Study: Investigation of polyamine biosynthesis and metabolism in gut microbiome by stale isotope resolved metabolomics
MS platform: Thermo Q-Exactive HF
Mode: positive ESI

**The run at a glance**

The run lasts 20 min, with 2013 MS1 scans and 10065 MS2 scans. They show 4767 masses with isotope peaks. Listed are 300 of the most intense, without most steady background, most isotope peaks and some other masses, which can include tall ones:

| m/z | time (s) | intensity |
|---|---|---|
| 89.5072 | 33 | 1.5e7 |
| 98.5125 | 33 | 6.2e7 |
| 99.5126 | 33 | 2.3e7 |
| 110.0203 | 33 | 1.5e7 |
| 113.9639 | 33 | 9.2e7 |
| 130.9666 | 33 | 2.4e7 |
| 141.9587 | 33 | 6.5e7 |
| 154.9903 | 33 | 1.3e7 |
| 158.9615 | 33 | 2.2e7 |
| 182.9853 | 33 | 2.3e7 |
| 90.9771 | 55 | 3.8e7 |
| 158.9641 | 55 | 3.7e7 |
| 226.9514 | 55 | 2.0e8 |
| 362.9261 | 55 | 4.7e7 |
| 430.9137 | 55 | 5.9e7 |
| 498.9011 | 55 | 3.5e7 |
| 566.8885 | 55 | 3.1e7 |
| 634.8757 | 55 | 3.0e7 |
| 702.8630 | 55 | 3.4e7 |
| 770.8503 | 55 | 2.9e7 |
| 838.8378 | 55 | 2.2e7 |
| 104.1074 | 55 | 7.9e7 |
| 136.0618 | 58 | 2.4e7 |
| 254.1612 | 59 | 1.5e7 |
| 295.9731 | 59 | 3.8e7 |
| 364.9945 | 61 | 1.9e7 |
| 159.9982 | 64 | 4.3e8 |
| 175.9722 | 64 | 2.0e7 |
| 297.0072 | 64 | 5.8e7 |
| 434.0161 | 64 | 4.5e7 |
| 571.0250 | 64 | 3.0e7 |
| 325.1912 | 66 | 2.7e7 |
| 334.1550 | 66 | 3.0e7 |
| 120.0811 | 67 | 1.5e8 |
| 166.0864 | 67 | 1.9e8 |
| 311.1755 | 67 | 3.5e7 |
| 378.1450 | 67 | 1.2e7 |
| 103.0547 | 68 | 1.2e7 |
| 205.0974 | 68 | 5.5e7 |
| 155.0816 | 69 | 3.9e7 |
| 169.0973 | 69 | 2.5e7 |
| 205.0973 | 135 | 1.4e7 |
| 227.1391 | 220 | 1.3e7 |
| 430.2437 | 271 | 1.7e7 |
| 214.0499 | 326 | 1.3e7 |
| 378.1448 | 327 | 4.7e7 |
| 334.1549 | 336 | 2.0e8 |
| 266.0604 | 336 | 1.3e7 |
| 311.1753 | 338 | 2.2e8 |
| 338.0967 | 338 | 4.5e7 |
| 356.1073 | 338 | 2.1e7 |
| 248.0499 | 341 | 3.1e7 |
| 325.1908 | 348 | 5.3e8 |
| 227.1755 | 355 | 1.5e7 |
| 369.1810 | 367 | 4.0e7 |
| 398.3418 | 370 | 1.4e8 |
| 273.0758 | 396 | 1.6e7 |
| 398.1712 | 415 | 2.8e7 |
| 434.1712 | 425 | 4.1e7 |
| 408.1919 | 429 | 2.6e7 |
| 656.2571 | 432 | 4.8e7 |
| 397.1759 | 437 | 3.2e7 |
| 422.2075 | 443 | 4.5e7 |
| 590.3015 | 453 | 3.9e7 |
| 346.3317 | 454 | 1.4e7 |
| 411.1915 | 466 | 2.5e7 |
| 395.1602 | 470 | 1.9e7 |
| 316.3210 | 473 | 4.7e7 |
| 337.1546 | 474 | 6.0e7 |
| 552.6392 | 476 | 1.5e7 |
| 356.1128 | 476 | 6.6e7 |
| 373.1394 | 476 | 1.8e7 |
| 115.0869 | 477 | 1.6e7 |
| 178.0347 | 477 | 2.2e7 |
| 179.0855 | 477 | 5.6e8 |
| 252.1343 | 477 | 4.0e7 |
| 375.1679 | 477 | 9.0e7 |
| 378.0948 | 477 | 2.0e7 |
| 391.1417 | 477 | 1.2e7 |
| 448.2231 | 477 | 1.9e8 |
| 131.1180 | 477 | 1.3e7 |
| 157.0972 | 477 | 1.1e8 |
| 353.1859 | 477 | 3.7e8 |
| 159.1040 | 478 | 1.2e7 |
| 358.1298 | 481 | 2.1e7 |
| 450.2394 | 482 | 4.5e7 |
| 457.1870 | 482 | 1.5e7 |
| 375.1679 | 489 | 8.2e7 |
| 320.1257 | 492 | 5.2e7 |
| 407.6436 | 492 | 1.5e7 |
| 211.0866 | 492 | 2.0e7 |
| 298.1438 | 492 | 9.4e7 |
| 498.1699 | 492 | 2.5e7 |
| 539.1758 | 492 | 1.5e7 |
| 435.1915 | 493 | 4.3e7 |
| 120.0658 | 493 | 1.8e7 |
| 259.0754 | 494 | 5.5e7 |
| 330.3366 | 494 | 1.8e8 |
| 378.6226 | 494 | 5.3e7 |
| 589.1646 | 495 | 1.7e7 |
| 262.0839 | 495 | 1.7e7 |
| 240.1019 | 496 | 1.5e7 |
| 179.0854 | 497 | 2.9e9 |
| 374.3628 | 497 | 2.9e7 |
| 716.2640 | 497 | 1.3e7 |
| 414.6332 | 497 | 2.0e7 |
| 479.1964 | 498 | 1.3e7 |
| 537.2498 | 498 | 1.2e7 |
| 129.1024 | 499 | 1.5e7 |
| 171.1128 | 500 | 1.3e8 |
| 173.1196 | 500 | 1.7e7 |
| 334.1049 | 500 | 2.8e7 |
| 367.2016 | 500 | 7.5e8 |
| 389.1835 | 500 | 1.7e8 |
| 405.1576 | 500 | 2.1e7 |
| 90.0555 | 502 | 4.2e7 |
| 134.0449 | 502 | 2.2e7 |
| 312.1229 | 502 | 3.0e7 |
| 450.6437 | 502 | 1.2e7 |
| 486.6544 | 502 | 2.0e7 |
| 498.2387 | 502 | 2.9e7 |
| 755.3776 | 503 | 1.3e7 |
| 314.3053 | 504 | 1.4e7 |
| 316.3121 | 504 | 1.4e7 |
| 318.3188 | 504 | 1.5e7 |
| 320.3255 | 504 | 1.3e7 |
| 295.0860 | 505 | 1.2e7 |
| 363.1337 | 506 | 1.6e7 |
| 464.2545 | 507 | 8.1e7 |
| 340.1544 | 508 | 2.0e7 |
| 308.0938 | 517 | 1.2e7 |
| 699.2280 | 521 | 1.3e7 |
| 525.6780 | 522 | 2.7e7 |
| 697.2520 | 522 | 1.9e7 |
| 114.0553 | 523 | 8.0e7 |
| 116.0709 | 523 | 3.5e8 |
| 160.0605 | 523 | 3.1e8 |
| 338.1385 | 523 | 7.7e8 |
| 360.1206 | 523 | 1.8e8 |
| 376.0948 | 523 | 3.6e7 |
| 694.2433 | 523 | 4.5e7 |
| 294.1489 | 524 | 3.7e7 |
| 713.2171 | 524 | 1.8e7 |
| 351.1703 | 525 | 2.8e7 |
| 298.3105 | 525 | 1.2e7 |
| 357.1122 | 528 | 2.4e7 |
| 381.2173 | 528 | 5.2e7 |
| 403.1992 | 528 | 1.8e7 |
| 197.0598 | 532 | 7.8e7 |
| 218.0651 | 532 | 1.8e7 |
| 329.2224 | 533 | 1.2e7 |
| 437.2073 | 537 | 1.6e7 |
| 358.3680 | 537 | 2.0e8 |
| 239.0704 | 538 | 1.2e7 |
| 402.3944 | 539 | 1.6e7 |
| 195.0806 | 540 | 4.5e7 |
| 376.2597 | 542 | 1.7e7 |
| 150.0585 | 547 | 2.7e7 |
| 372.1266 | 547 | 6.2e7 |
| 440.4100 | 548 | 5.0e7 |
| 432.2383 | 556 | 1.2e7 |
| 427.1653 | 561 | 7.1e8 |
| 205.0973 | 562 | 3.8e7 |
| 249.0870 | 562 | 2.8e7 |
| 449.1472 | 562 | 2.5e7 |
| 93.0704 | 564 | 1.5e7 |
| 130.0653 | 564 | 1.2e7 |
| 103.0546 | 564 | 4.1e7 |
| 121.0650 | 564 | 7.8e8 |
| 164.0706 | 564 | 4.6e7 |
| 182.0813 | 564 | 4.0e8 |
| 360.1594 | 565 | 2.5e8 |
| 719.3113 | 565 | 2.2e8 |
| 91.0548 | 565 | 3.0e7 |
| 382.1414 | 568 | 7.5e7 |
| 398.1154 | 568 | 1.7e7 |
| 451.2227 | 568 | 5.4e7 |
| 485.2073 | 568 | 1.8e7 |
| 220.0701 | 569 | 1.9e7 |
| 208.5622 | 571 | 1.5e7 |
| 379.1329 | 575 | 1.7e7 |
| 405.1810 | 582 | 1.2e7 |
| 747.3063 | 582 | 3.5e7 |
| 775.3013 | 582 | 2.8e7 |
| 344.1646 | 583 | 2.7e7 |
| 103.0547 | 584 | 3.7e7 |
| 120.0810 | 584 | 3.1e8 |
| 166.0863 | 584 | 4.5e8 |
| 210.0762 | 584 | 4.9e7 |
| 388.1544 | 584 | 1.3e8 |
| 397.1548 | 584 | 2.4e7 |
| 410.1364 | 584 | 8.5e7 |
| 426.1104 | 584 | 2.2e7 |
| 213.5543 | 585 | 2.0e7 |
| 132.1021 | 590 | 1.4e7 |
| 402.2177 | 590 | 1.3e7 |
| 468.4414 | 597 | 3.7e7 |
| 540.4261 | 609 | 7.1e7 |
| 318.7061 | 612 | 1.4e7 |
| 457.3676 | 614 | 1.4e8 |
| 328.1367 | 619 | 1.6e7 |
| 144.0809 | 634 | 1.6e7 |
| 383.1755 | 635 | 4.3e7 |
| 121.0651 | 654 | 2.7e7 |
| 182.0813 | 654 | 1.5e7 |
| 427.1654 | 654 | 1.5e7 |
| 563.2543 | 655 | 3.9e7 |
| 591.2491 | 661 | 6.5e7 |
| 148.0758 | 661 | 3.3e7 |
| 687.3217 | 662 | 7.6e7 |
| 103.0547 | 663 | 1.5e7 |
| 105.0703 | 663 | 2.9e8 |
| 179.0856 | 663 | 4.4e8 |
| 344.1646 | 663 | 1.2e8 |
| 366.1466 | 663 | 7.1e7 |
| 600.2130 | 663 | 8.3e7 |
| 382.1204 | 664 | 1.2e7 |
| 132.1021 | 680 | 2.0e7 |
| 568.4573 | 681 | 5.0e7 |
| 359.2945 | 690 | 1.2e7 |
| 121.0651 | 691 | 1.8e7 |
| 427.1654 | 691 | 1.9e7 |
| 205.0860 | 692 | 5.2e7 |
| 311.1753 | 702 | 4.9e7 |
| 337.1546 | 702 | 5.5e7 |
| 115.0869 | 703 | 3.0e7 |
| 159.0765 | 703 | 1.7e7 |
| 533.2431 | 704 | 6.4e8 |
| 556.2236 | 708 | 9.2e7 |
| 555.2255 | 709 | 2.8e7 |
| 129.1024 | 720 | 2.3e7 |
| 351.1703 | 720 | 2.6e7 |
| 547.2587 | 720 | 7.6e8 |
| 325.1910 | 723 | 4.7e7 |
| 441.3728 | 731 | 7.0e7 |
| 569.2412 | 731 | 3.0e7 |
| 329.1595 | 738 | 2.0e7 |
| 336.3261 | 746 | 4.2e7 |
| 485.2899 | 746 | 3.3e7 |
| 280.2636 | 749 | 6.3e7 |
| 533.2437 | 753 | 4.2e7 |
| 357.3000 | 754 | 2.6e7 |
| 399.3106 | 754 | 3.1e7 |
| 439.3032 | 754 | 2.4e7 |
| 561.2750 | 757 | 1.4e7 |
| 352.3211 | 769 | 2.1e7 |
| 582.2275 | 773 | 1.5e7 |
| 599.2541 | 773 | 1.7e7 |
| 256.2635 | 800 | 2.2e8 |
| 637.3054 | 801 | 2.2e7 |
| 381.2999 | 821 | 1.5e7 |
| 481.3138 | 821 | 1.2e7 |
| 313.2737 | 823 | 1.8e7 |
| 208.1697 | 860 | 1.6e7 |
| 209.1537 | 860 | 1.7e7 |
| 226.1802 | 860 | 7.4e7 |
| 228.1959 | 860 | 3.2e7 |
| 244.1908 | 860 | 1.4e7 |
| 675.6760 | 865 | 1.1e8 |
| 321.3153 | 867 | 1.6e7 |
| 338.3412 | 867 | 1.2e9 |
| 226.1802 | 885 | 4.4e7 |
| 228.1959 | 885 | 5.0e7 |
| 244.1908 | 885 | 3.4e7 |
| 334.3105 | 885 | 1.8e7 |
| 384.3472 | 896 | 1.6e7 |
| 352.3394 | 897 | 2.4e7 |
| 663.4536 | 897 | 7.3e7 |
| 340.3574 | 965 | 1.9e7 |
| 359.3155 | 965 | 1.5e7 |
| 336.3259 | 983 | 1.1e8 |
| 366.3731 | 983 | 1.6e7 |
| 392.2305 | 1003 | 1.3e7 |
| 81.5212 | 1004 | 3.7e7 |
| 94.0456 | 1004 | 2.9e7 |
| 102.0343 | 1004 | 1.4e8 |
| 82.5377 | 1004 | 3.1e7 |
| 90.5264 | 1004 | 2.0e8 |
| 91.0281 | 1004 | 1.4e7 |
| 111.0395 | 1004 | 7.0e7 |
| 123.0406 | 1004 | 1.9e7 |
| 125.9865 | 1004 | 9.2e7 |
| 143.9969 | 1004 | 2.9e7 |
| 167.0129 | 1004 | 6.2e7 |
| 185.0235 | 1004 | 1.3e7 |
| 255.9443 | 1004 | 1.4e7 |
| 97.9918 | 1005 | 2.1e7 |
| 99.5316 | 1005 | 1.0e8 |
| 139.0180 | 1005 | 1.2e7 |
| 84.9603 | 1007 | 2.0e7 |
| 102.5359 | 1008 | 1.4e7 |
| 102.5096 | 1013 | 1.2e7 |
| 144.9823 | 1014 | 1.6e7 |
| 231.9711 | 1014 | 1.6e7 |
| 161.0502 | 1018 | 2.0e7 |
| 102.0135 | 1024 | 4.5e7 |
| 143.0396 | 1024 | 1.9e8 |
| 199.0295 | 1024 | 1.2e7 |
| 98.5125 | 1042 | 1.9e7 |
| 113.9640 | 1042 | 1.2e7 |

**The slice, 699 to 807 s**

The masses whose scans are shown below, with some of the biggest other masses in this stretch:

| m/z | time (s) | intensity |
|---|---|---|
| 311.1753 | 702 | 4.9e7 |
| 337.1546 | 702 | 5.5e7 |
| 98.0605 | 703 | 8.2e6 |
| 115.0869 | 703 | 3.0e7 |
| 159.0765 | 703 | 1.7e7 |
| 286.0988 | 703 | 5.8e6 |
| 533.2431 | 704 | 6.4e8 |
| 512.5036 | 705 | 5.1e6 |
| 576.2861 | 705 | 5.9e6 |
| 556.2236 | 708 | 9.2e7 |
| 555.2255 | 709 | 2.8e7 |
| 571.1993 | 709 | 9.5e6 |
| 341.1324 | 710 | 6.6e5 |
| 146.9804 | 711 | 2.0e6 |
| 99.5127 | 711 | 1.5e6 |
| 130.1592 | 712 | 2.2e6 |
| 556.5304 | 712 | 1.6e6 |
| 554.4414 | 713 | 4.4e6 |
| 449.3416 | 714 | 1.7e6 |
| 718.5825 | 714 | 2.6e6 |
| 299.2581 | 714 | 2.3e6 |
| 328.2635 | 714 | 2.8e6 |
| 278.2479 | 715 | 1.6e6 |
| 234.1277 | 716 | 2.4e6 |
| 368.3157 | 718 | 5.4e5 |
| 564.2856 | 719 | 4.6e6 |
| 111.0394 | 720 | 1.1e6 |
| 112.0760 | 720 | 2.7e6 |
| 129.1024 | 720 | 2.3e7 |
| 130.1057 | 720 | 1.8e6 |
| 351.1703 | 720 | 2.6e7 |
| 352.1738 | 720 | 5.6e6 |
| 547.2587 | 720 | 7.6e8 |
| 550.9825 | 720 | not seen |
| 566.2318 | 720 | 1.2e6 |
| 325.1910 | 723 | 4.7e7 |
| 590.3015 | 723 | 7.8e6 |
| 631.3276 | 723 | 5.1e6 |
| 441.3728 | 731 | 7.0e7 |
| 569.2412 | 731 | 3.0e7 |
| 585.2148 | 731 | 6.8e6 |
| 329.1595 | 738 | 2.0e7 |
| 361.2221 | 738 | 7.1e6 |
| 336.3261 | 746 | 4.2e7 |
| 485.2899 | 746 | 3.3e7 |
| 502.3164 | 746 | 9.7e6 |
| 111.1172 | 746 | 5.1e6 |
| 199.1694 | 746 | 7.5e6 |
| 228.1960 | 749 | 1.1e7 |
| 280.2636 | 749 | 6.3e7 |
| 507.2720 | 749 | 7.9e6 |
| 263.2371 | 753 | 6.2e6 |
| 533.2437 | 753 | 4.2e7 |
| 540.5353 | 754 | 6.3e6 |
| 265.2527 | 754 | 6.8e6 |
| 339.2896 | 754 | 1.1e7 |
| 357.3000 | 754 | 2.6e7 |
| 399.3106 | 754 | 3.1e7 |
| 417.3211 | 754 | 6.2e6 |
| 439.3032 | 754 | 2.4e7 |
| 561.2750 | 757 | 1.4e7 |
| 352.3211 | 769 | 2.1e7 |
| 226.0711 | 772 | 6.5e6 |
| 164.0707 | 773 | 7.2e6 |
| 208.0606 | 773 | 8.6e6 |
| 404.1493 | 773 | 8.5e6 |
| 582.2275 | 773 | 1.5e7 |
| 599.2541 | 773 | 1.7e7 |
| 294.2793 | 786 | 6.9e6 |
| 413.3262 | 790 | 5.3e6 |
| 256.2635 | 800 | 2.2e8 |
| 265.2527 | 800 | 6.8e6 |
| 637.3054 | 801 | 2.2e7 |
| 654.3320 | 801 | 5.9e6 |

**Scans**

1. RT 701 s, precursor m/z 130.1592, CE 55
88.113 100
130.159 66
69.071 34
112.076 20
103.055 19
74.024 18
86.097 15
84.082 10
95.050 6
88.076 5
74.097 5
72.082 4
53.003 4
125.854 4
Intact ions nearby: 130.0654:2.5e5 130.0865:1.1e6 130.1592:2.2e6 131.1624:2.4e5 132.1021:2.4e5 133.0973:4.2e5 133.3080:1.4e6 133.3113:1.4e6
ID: Composition C8H20N+; not identified further.
Fragment ions:
- 69.071 C5H9+
- 72.082 C4H10N+ (loss of C4H10)
- 74.097 C4H12N+ (loss of C4H8)
- 86.097 C5H12N+ (loss of C3H8)
- 88.113 C5H14N+ (loss of C3H6)
- 130.159 C8H20N+ (precursor)

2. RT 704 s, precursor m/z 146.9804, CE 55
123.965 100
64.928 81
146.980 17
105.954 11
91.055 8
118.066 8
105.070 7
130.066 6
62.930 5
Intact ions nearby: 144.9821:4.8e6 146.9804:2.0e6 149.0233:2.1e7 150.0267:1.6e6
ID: Likely inorganic or metal-containing ion.

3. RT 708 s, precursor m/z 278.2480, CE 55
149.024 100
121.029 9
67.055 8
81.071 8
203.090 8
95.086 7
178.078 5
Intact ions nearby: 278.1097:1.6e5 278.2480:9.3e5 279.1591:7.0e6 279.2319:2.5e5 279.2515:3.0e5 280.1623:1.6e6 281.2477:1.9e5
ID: Ion formula probably C18H32NO+. Much of the strong signal is not assigned to this ion.

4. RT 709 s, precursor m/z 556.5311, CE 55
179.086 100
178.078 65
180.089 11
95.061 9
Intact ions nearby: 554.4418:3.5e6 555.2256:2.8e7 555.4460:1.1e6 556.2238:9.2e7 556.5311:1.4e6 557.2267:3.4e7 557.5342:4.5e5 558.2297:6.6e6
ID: Composition C34H70NO4+; not identified further. A better scan would help confirm this. The spectrum may be mixed.

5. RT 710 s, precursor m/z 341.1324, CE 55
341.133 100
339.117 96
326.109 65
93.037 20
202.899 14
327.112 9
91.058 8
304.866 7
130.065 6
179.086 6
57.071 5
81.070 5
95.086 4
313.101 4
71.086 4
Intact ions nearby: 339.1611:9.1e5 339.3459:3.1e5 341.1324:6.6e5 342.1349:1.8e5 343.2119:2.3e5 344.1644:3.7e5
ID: Tentative formulas, best first: C19H21N2O2S+, score 0.55. The first would be C19H20N2O2S as [M+H]+. Assuming C19H21N2O2S+: fragments: 313.101 C17H17N2O2S+, 130.065 C9H8N+, 95.086 C7H11+, 93.037 C3H9OS+, 91.058 C4H11S+, 81.070 C6H9+, 71.086 C5H11+, 57.071 C4H9+.

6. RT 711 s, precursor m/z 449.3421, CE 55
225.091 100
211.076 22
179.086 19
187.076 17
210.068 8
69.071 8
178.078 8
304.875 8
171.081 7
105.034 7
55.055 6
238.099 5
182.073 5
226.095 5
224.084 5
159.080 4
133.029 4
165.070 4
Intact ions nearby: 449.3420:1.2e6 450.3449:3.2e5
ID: Ion formula probably C31H45O2+.
Structure candidates, most likely first:
- CC(=CCC1=C(C)C(=O)c2ccccc2C1=O)CCC=C(C)CCCC(C)CCCC(C)C as [M+H]+ 21%
- CC1=C(C=CC(C)(O)CCCC(C)CCCC(C)CCCC(C)C)C(=O)c2ccccc2C1=O as [M+H-H2O]+ 7%
- something else 72%
Fragment ions:
- 55.055 C4H7+
- 69.071 C5H9+
- 105.034 C7H5O+
- 133.029 C8H5O2+
- 159.080 C11H11O+
- 165.070 C13H9+
- 171.081 C12H11O+
- 179.086 C14H11+
- 187.076 C12H11O2+
- 211.076 C14H11O2+
- 225.091 C15H13O2+

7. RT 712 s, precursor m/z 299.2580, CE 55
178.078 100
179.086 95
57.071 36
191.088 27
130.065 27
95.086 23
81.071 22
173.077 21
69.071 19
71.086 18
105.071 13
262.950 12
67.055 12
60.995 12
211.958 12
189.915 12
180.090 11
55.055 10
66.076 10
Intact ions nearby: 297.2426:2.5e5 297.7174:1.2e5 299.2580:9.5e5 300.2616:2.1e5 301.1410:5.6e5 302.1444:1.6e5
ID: C18H35O3+; most likely C18H34O3 as [M+H]+. No structure assigned. Much of the strong signal is not assigned to this ion.

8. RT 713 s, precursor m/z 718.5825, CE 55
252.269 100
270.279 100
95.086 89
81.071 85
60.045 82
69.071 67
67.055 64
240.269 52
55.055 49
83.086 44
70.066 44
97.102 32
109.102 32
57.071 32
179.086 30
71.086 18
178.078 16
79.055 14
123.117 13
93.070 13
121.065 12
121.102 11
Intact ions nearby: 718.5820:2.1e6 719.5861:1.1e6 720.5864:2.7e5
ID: Tentatively the lipid HexCer 34:0;O3 (C40H79NO9, [M+H]+).
Fragment ions:
- 55.055 C4H7+
- 57.071 C4H9+
- 60.045 C2H6NO+
- 67.055 C5H7+
- 69.071 C5H9+
- 70.066 C4H8N+
- 71.086 C5H11+
- 79.055 C6H7+
- 81.071 C6H9+
- 83.086 C6H11+
- 93.070 C7H9+
- 95.086 C7H11+
- 97.102 C7H13+
- 109.102 C8H13+
- 121.065 C8H9O+
- 121.102 C9H13+
- 123.117 C9H15+
- 178.078 C14H10+•
- 179.086 C14H11+
- 240.269 C16H34N+
- 252.269 C17H34N+
- 270.279 C17H36NO+

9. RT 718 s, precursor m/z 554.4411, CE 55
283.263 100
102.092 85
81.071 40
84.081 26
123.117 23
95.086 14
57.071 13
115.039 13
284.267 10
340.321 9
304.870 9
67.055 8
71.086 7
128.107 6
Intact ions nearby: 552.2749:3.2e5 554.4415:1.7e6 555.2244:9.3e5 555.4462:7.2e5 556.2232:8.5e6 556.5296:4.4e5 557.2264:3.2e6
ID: Fragments with one fitting formula: 128.107 C7H14NO+, 123.117 C9H15+, 115.039 C5H7O3+, 102.092 C5H12NO+, 95.086 C7H11+, 84.081 C5H10N+, 81.071 C6H9+, 71.086 C5H11+, 67.055 C5H7+. Commonly read as 84.081 (lysine or pipecolate immonium), though other structures fit.

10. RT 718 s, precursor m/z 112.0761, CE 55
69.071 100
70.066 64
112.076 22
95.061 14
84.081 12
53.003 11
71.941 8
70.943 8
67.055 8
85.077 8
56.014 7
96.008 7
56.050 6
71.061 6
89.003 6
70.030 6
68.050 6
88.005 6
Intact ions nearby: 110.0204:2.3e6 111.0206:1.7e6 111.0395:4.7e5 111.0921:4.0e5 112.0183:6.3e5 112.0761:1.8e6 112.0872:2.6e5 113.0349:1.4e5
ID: C6H10NO+; most likely C6H9NO as [M+H]+. No structure assigned.
Fragment ions:
- 53.003 C3HO+ (loss of C3H9N)
- 56.014 C2H2NO+ (loss of C4H8)
- 56.050 C3H6N+ (loss of C3H4O)
- 67.055 C5H7+ (loss of CH3NO)
- 68.050 C4H6N+ (loss of C2H4O)
- 69.071 C5H9+ (loss of HNCO)
- 70.030 C3H4NO+ (loss of C3H6)
- 70.066 C4H8N+ (loss of C2H2O)
- 84.081 C5H10N+ (loss of CO)

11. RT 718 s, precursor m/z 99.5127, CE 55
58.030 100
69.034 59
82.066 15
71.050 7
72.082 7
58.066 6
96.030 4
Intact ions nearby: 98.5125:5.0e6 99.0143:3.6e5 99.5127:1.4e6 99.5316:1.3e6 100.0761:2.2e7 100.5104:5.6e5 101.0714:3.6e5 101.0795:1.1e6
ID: Unknown. The spectrum may be mixed.

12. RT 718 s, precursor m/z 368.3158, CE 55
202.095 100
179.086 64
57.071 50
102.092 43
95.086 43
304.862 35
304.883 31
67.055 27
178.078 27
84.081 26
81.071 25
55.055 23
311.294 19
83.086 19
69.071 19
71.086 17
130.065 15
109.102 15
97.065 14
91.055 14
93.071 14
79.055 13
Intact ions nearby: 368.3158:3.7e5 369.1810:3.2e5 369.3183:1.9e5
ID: Ion formula probably C22H42NO3+.
Fragment ions:
- 55.055 C4H7+
- 57.071 C4H9+
- 67.055 C5H7+
- 69.071 C5H9+
- 71.086 C5H11+
- 79.055 C6H7+
- 81.071 C6H9+
- 83.086 C6H11+
- 84.081 C5H10N+
- 91.055 C7H7+
- 93.071 C7H9+
- 95.086 C7H11+
- 97.065 C6H9O+
- 102.092 C5H12NO+
- 109.102 C8H13+
- 130.065 C9H8N+

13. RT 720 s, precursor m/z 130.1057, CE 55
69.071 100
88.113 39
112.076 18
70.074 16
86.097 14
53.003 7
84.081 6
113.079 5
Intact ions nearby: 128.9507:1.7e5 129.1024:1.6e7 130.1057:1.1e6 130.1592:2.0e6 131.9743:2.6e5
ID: Composition C6H13N2O+; not identified further. What was isolated is the M+1 isotope of that ion. The spectrum may be mixed.

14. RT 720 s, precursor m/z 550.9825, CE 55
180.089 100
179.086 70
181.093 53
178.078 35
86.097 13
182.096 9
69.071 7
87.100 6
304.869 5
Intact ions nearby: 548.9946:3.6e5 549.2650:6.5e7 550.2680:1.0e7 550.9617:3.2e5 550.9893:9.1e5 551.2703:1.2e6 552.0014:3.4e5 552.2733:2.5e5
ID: Fragments with one fitting formula: 86.097 C5H12N+, 69.071 C5H9+.

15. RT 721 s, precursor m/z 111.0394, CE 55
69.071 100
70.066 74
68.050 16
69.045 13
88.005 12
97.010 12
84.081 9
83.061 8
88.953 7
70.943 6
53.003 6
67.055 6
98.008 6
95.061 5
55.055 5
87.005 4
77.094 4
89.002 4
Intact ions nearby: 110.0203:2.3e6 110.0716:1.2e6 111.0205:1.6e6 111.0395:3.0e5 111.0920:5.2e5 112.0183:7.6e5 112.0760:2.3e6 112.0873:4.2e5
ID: No confident match or formula. The spectrum may be mixed.

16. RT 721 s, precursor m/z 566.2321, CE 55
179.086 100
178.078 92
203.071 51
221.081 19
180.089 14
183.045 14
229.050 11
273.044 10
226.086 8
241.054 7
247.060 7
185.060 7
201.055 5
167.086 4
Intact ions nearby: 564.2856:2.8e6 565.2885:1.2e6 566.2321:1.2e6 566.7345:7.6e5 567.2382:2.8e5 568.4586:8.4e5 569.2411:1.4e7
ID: Tentative formulas, best first: C30H36N3O6S+, score 0.26.

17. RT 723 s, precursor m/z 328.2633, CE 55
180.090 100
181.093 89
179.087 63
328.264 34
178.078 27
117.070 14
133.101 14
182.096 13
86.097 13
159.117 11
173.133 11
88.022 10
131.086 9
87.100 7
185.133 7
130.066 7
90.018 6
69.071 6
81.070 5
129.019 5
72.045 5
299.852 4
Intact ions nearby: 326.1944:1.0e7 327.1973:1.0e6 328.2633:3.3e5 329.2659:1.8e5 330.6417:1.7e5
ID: Composition C22H34NO+; not identified further. A better scan would help confirm this. Much of the strong signal is not assigned to this ion.

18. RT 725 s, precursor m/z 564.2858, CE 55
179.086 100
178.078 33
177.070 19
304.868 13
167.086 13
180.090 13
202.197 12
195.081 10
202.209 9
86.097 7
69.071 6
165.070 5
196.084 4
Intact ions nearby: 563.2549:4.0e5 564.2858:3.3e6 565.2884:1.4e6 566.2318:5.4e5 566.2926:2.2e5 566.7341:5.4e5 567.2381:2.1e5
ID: Ion formula probably C35H38N3O4+. Another ion of the same compound would help confirm this.
Fragment ions:
- 69.071 C5H9+
- 86.097 C5H12N+
- 165.070 C13H9+
- 167.086 C13H11+
- 177.070 C14H9+
- 178.078 C14H10+•
- 179.086 C14H11+
- 195.081 C14H11O+

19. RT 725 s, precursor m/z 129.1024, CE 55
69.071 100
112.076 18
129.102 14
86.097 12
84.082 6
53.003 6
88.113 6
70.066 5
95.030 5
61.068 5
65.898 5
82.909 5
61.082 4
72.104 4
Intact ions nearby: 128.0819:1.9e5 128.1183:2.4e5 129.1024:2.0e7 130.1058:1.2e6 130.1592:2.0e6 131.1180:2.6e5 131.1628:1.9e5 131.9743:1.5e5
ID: Elutes with scan 10, and the two masses fit one molecule, C6H9NO, as [M+H]+ there and [M+NH4]+ here. Without that clue: Tentatively piperidine-1-carboxamide, NC(=O)N1CCCCC1 (C6H12N2O, [M+H]+).
Structure candidates for C6H12N2O [M+H]+, most likely first:
- piperidine-1-carboxamide, NC(=O)N1CCCCC1 65%
- something else 35%
Fragment ions:
- 53.003 C3HO+
- 69.071 C5H9+ (loss of CH4N2O)
- 70.066 C4H8N+ (loss of C2H5NO)
- 84.082 C5H10N+ (loss of CH3NO)
- 86.097 C5H12N+ (loss of HNCO)
- 112.076 C6H10NO+ (loss of NH3)
- 129.102 C6H13N2O+ (precursor)

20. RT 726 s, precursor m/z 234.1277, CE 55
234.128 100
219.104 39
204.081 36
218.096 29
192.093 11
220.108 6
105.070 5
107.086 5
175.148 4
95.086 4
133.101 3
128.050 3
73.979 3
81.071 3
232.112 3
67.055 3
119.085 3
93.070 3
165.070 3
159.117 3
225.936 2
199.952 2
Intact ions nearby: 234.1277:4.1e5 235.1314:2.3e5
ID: Fragments with one fitting formula: 159.117 C12H15+, 128.050 C9H6N+, 105.070 C8H9+, 95.086 C7H11+, 93.070 C7H9+, 81.071 C6H9+, 67.055 C5H7+.

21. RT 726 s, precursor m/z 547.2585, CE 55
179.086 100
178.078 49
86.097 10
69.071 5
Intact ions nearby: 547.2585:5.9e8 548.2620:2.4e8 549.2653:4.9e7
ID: Ion formula probably C35H35N2O4+.
Fragment ions:
- 69.071 C5H9+
- 86.097 C5H12N+
- 178.078 C14H10+•
- 179.086 C14H11+

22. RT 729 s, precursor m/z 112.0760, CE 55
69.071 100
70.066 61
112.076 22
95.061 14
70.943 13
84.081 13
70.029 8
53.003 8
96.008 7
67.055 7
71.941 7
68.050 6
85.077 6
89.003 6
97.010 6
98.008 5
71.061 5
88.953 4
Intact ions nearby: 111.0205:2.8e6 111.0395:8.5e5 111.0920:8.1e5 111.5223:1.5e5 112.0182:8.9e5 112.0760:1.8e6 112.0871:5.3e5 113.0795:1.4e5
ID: Comes out with scan 19, and the two masses fit one molecule, C6H12N2O, as [M+H]+ there and [M+H-NH3]+ here. So this ion is probably C6H10NO+.
Fragment ions:
- 53.003 C3HO+ (loss of C3H9N)
- 67.055 C5H7+ (loss of CH3NO)
- 68.050 C4H6N+ (loss of C2H4O)
- 69.071 C5H9+ (loss of HNCO)
- 70.029 C3H4NO+ (loss of C3H6)
- 70.066 C4H8N+ (loss of C2H2O)
- 84.081 C5H10N+ (loss of CO)

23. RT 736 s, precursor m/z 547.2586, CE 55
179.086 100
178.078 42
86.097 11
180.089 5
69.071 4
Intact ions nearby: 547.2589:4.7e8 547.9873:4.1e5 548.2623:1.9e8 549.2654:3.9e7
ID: Ion formula probably C35H35N2O4+.
Fragment ions:
- 69.071 C5H9+
- 86.097 C5H12N+
- 178.078 C14H10+•
- 179.086 C14H11+

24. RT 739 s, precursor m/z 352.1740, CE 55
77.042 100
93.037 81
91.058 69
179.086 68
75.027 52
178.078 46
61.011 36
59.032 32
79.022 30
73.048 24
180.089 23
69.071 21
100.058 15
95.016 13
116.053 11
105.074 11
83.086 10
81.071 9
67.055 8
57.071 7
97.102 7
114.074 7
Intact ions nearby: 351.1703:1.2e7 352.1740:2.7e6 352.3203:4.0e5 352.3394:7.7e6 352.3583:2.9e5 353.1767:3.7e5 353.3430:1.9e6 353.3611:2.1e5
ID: Fragments with one fitting formula: 97.102 C7H13+, 83.086 C6H11+, 81.071 C6H9+, 69.071 C5H9+, 67.055 C5H7+. The spectrum may be mixed.

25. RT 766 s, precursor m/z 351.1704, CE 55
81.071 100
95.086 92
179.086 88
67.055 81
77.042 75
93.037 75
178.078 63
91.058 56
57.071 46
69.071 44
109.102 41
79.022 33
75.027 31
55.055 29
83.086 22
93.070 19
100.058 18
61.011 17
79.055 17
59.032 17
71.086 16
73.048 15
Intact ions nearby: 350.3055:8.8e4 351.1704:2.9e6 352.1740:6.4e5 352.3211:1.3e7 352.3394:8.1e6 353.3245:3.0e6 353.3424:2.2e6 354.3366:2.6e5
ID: Fragments with one fitting formula: 109.102 C8H13+, 95.086 C7H11+, 93.070 C7H9+, 83.086 C6H11+, 81.071 C6H9+, 79.055 C6H7+, 71.086 C5H11+, 69.071 C5H9+, 67.055 C5H7+.

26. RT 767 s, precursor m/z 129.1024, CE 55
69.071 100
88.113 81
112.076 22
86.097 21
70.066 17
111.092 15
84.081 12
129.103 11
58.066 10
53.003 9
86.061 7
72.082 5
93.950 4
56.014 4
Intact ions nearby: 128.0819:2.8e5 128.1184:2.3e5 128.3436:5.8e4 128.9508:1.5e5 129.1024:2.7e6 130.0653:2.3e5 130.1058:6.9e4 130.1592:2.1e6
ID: This mass peaks at the same time as that of scan 10, and together they fit one molecule, C6H9NO, as [M+H]+ there and [M+NH4]+ here. That would make the ion C6H13N2O+.
Structure candidates for C6H12N2O [M+H]+, most likely first:
- 5-isocyanatopentan-1-amine, NCCCCCN=C=O 34%
- piperidine-1-carboxamide, NC(=O)N1CCCCC1 5%
- 1,3-diazocan-2-one, O=C1NCCCCCN1 4%
- something else 57%
Fragment ions:
- 53.003 C3HO+
- 56.014 C2H2NO+ (loss of C4H11N)
- 58.066 C3H8N+ (loss of C3H5NO)
- 69.071 C5H9+ (loss of CH4N2O)
- 70.066 C4H8N+ (loss of C2H5NO)
- 72.082 C4H10N+ (loss of C2H3NO)
- 84.081 C5H10N+ (loss of CH3NO)
- 86.061 C4H8NO+ (loss of C2H5N)
- 86.097 C5H12N+ (loss of HNCO)
- 111.092 C6H11N2+ (loss of H2O)
- 112.076 C6H10NO+ (loss of NH3)
- 129.103 C6H13N2O+ (precursor)

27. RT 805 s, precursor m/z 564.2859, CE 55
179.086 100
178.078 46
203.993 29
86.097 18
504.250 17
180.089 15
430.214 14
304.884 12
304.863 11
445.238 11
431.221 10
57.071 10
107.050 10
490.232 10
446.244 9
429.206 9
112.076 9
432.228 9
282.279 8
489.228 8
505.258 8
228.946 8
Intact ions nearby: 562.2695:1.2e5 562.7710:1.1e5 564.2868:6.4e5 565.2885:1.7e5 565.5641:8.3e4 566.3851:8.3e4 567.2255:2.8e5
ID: Ion formula probably C35H38N3O4+. Another ion of the same compound would help confirm this.
Fragment ions:
- 57.071 C4H9+
- 86.097 C5H12N+
- 107.050 C7H7O+
- 112.076 C6H10NO+
- 178.078 C14H10+•
- 179.086 C14H11+
- 430.214 C26H28N3O3+
- 431.221 C26H29N3O3+•
- 445.238 C29H33O4+

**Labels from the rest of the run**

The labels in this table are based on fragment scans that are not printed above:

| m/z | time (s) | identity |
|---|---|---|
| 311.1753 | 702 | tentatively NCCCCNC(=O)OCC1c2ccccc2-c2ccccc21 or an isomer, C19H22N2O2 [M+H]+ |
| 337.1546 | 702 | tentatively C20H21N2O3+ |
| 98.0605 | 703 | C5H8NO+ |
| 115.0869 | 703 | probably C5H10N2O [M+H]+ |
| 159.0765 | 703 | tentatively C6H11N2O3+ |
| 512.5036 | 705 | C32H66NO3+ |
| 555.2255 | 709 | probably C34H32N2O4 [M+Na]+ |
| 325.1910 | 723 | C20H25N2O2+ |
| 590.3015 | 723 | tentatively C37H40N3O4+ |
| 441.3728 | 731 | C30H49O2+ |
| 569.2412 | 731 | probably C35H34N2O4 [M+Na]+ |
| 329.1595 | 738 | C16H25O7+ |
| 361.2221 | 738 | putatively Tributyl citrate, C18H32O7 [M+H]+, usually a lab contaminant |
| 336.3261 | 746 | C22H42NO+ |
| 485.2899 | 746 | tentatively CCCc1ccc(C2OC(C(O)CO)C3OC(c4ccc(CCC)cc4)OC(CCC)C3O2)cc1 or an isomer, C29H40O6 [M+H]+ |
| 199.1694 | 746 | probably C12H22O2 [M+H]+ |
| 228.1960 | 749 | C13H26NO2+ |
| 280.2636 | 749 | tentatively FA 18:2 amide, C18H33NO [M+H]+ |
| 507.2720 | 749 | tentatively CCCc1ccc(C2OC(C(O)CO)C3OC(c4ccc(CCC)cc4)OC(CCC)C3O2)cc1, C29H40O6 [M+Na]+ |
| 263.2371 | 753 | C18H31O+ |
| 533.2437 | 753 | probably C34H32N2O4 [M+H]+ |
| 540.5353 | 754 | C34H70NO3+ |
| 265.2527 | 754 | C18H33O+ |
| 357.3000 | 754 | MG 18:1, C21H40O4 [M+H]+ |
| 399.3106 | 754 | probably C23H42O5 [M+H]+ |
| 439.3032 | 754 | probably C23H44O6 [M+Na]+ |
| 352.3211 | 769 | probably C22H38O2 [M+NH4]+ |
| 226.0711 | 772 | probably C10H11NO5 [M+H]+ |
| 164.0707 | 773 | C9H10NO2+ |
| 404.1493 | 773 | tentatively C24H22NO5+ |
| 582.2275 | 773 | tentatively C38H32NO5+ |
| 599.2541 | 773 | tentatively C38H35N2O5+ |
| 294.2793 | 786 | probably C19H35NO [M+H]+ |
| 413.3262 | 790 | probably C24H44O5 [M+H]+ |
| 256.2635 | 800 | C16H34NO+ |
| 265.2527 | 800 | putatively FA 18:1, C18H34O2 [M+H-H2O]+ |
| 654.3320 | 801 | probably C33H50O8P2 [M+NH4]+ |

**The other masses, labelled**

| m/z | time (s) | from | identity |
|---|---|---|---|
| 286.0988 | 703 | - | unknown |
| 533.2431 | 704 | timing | probably [M+H]+ of the molecule that gives 555.2255 (C34H32N2O4) |
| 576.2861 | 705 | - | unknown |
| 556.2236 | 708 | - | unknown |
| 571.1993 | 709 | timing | probably [M+K]+ of the molecule that gives 555.2255 (C34H32N2O4) |
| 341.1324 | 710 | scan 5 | unknown |
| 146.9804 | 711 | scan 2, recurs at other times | probably an inorganic or metal-containing ion (perhaps background, or a peak's tail) |
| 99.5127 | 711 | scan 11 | unknown |
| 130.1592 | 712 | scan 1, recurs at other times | C8H20N+ (perhaps background, or a peak's tail) |
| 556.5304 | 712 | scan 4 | probably C34H70NO4+ (the spectrum may be mixed) |
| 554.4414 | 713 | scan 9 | unknown |
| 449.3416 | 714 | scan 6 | tentatively C31H45O2+ |
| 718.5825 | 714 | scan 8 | tentatively HexCer 34:0;O3, C40H79NO9 [M+H]+ |
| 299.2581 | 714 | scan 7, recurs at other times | probably C18H34O3 [M+H]+ (the spectrum may be mixed) (perhaps background, or a peak's tail) |
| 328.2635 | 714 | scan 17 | probably C22H34NO+ (the spectrum may be mixed) |
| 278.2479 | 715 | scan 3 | tentatively C18H32NO+ (the spectrum may be mixed) |
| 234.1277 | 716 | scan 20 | unknown |
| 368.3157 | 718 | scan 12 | tentatively C22H42NO3+ |
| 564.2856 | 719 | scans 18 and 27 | tentatively C35H38N3O4+ |
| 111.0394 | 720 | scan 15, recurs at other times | unknown (perhaps background, or a peak's tail) |
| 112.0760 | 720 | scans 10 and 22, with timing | probably [M+H-NH3]+ of the molecule that gives 129.1024 (tentatively piperidine-1-carboxamide) |
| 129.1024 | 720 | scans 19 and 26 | tentatively piperidine-1-carboxamide, C6H12N2O [M+H]+ |
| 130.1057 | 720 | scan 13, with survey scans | probably an isotope peak of 129.1024 |
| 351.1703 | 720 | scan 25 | unknown |
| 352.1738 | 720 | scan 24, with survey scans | probably an isotope peak of 351.1703 |
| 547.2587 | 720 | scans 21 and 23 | tentatively C35H35N2O4+ |
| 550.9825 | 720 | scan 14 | unknown |
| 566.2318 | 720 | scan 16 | unknown |
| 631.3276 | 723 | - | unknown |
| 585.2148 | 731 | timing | probably [M+K]+ of the molecule that gives 569.2412 (C35H34N2O4) |
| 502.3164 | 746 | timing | probably [M+NH4]+ of the molecule that gives 485.2899 (C29H40O6) |
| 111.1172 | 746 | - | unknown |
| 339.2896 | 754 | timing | probably [M+H-H2O]+ of the molecule that gives 357.3000 (MG 18:1) |
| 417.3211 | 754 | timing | probably [M+H]+ of the molecule that gives 439.3032 (C23H44O6) |
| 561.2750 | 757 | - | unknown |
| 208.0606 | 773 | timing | probably [M+H-H2O]+ of the molecule that gives 226.0711 (C10H11NO5) |
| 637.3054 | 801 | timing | probably [M+H]+ of the molecule that gives 654.3320 (C33H50O8P2) |

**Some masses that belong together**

- At 709 s, 3 masses probably come from one molecule, C34H32N2O4: 555.2255 [M+Na]+, 533.2431 [M+H]+ and 571.1993 [M+K]+.
- At 720 s, 2 masses probably come from one molecule, tentatively piperidine-1-carboxamide (C6H12N2O): 129.1024 [M+H]+ and 112.0760 [M+H-NH3]+.
- At 731 s, 2 masses probably come from one molecule, C35H34N2O4: 569.2412 [M+Na]+ and 585.2148 [M+K]+.
- At 746 s, 2 masses probably come from one molecule, tentatively CCCc1ccc(C2OC(C(O)CO)C3OC(c4ccc(CCC)cc4)OC(CCC)C3O2)cc1 or an isomer (C29H40O6): 485.2899 [M+H]+ and 502.3164 [M+NH4]+.
- At 754 s, 2 masses probably come from one molecule, MG 18:1 (C21H40O4): 357.3000 [M+H]+ and 339.2896 [M+H-H2O]+.
- At 754 s, 2 masses probably come from one molecule, C23H44O6: 439.3032 [M+Na]+ and 417.3211 [M+H]+.
- At 772 s, 2 masses probably come from one molecule, C10H11NO5: 226.0711 [M+H]+ and 208.0606 [M+H-H2O]+.
- At 801 s, 2 masses probably come from one molecule, C33H50O8P2: 654.3320 [M+NH4]+ and 637.3054 [M+H]+.